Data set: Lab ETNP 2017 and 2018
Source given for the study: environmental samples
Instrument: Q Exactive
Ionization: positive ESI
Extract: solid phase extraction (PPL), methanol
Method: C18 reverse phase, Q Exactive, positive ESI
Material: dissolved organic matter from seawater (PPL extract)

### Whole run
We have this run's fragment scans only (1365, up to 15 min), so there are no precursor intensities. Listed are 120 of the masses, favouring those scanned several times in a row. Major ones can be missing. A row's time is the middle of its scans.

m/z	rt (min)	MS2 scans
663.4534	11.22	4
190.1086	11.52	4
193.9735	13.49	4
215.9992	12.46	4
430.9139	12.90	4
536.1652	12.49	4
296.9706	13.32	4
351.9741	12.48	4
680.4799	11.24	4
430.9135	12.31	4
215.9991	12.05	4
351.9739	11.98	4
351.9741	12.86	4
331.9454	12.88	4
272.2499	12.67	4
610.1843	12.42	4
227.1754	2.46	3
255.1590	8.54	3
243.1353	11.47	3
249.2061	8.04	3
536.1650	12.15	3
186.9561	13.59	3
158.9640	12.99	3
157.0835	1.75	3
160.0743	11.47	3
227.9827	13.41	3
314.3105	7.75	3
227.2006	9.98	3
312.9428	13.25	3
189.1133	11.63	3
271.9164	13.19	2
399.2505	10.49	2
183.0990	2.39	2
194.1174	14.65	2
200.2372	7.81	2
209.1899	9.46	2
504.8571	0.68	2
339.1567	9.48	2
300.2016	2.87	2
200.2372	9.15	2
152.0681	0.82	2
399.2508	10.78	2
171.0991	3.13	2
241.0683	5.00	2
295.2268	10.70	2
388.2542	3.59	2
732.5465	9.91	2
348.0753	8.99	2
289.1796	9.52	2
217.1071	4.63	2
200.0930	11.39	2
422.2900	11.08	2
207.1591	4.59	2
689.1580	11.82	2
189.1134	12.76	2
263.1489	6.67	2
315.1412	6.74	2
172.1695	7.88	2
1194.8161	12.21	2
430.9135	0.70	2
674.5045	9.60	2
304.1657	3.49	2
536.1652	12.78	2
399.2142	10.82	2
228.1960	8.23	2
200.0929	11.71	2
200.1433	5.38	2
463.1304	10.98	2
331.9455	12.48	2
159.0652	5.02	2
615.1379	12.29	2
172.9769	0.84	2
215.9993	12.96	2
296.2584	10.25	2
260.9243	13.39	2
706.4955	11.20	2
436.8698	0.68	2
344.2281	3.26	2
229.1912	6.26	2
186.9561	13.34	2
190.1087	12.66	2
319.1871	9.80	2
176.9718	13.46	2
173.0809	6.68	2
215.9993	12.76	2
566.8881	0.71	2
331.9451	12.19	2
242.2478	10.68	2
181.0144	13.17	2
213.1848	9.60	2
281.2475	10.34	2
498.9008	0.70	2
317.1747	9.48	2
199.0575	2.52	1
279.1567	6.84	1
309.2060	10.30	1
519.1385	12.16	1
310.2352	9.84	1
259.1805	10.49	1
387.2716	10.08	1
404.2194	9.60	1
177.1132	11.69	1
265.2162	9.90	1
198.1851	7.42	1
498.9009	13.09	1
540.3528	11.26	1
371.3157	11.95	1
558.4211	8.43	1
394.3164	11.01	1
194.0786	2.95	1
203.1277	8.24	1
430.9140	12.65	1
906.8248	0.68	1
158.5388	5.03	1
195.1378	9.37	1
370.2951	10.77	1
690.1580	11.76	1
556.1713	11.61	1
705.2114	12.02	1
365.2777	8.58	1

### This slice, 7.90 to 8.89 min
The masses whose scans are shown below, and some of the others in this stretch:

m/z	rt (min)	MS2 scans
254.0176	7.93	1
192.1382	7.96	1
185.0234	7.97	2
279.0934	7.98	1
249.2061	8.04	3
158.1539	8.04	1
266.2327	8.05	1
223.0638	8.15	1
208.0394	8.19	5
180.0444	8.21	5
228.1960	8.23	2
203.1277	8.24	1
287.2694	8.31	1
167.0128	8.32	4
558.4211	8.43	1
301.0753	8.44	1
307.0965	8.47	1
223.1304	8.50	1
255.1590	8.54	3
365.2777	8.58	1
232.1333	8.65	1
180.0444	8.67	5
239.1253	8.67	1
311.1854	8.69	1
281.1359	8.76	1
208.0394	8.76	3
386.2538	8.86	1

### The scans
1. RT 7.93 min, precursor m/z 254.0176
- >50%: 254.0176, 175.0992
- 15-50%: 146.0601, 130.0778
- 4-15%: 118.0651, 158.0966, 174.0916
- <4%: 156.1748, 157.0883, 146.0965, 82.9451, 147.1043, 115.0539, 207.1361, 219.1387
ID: Tentative composition C11H13BrNO+. Estimated probability 0.73.
Peaks: 254.0176 C11H13BrNO+ (precursor); 175.0992 C11H13NO+•; 174.0916 C11H12NO+ loss of HBr; 158.0966 C11H12N+ loss of HBrO; 146.0601 C9H8NO+; 130.0778 C10H10+•; 118.0651 C8H8N+

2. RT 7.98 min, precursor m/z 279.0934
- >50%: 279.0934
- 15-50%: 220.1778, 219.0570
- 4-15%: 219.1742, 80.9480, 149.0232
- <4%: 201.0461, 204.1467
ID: Composition C18H16OP+; not identified further. This scan alone may not settle the call.

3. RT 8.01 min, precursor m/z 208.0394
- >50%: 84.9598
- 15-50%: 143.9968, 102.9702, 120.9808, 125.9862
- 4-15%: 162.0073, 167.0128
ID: Reads as calcium adduct ion (CaC7H10N3O2+). Estimated probability 0.80.

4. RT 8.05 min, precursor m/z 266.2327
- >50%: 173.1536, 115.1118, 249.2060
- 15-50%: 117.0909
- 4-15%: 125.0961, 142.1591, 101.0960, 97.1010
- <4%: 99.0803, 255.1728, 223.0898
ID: Likely Tri(propylene glycol) butyl ether, CCCCOCC(C)OCC(C)OCC(C)O (C13H28O4, [M+NH4]+). Estimated probability 0.71. Likely class: Organooxygen compounds.
Possible structures for C13H28O4 [M+NH4]+ (probability): Tri(propylene glycol) butyl ether, CCCCOCC(C)OCC(C)OCC(C)O (71%); 3-[3-(3-butoxypropoxy)propoxy]propan-1-ol, CCCCOCCCOCCCOCCCO (8%); other (21%)
Peaks: 249.2060 C13H29O4+ loss of NH3; 173.1536 C10H21O2+; 125.0961 C8H13O+; 117.0909 C6H13O2+; 115.1118 C7H15O+; 101.0960 C6H13O+; 97.1010 C7H13+

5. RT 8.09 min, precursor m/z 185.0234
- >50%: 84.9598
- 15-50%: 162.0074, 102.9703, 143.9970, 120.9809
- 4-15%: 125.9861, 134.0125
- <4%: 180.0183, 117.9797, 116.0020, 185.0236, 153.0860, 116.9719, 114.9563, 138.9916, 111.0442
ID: Reads as calcium adduct ion (CaC5H9N2O3+). Estimated probability 0.93.

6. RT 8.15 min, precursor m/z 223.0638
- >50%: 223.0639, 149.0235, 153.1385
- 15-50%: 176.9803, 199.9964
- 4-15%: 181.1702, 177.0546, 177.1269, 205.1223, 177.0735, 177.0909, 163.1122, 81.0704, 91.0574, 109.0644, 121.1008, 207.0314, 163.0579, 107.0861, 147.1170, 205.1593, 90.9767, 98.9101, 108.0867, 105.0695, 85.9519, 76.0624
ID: Tentative composition C9H19S3+. This scan alone may not settle the call.

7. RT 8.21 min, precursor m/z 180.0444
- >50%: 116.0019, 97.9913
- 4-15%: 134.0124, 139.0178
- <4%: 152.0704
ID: Reads as calcium adduct ion (CaC6H10N3O+). Estimated probability 0.90.

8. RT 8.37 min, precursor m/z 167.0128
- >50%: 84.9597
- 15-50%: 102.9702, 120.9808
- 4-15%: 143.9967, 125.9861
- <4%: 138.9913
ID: Likely inorganic or metal-containing ion. Estimated probability 0.80.

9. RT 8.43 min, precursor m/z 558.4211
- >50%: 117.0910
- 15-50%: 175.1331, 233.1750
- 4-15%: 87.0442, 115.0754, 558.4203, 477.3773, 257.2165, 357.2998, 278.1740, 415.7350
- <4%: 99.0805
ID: Tentatively PPG (9), CC(O)COC(C)COC(C)COC(C)COC(C)COC(C)COC(C)COC(C)COC(C)CO (C27H56O10, [M+NH4]+). Estimated probability 0.65. Likely class: Organooxygen compounds.
Possible structures for C27H56O10 [M+NH4]+ (probability): PPG (9), CC(O)COC(C)COC(C)COC(C)COC(C)COC(C)COC(C)COC(C)COC(C)CO (65%); other (35%)
Peaks: 558.4203 C27H60NO10+ (precursor); 477.3773 C26H53O7+; 233.1750 C12H25O4+; 175.1331 C9H19O3+; 117.0910 C6H13O2+; 115.0754 C6H11O2+; 87.0442 C4H7O2+

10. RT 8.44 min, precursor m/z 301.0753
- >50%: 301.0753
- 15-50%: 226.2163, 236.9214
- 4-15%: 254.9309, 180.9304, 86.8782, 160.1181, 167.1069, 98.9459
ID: Tentative composition C14H13N4O2S+. This scan alone may not settle the call.

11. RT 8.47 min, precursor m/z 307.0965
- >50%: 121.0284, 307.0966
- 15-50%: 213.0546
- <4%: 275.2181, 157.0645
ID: C19H15O4+; most likely C19H14O4 as [M+H]+. No structure assigned. Estimated probability 0.99.
Possible structures for C19H14O4 [M+H]+ (probability): O=C(c1ccc(O)cc1)c1ccc(O)cc1-c1ccc(O)cc1 (11%); [4-(4-hydroxyphenoxy)phenyl]-(4-hydroxyphenyl)methanone, O=C(c1ccc(O)cc1)c1ccc(Oc2ccc(O)cc2)cc1 (4%); O=C(c1ccc(O)cc1)c1ccc(O)c(-c2ccc(O)cc2)c1 (3%); other (82%)
Peaks: 307.0966 C19H15O4+ (precursor); 213.0546 C13H9O3+ loss of C6H6O; 121.0284 C7H5O2+

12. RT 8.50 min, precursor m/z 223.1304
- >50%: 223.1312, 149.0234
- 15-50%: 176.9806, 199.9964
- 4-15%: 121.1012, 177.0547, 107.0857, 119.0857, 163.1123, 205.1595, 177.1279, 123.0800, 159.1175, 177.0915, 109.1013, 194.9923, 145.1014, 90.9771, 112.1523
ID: Tentative composition C11H20NaO3+. This scan alone may not settle the call.

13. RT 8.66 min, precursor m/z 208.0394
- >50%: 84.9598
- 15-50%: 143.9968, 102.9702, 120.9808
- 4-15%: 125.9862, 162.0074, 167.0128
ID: Reads as calcium adduct ion (CaC7H10N3O2+). Estimated probability 0.80.

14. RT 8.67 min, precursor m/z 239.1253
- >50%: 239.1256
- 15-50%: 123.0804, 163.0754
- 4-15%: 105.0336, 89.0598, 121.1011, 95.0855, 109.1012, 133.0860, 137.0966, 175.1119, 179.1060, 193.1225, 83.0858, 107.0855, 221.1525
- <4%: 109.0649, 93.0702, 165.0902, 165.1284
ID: Composition C11H20NaO4+; not identified further. Another ion of the same compound would help confirm this. Estimated probability 0.95.
Peaks: 239.1256 C11H20NaO4+ (precursor); 179.1060 C11H15O2+; 165.1284 C11H17O+; 165.0902 C10H13O2+; 137.0966 C9H13O+; 133.0860 C6H13O3+; 123.0804 C8H11O+; 121.1011 C9H13+; 109.1012 C8H13+; 109.0649 C7H9O+; 107.0855 C8H11+; 105.0336 C7H5O+; 95.0855 C7H11+; 93.0702 C7H9+; 89.0598 C4H9O2+; 83.0858 C6H11+

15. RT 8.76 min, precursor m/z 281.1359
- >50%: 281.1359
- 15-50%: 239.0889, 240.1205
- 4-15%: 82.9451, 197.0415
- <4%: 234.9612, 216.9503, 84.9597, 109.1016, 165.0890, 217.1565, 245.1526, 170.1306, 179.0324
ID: Tentative composition C13H22NaO5+. This scan alone may not settle the call. Estimated probability 0.80.
Peaks: 281.1359 C13H22NaO5+ (precursor); 239.0889 C10H16NaO5+ loss of C3H6; 197.0415 C7H10NaO5+ loss of C6H12

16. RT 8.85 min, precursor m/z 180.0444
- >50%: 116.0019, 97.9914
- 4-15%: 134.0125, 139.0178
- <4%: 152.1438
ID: Reads as calcium adduct ion (CaC6H10N3O+). Estimated probability 0.90.

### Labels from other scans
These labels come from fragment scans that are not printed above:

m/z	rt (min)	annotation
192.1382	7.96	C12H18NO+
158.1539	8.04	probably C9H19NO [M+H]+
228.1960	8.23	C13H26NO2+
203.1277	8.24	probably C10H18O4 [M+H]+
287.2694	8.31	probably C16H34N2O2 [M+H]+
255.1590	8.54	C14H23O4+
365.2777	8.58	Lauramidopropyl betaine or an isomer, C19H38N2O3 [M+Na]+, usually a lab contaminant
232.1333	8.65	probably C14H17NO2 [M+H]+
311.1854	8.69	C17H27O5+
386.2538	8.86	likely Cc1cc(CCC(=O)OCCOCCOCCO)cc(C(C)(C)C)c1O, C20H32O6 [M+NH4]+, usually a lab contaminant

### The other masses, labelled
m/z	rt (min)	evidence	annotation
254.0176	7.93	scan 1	tentatively C11H13BrNO+
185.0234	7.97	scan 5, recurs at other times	probably a calcium adduct ion (perhaps background, or a peak's tail)
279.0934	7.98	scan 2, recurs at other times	probably C18H16OP+ (perhaps background, or a peak's tail)
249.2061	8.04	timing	probably [M+H]+ of the molecule that gives 266.2327 (likely Tri(propylene glycol) butyl ether), usually a lab contaminant
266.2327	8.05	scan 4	likely Tri(propylene glycol) butyl ether, C13H28O4 [M+NH4]+, usually a lab contaminant
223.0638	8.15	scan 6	tentatively C9H19S3+
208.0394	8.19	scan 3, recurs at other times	probably a calcium adduct ion (perhaps background, or a peak's tail)
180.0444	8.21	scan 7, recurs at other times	probably a calcium adduct ion (perhaps background, or a peak's tail)
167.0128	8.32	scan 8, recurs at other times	probably an inorganic or metal-containing ion (perhaps background, or a peak's tail)
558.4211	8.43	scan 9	tentatively PPG (9), C27H56O10 [M+NH4]+, usually a lab contaminant
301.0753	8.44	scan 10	tentatively C14H13N4O2S+
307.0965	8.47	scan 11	probably C19H14O4 [M+H]+
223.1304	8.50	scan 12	tentatively C11H20NaO3+
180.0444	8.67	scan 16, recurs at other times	probably a calcium adduct ion (perhaps background, or a peak's tail)
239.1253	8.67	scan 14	probably C11H20NaO4+
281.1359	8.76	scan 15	tentatively C13H22NaO5+
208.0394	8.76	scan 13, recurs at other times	probably a calcium adduct ion (perhaps background, or a peak's tail)

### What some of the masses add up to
- At 8.05 min, 2 masses probably come from one molecule, likely Tri(propylene glycol) butyl ether (C13H28O4), usually a lab contaminant: 266.2327 [M+NH4]+ and 249.2061 [M+H]+.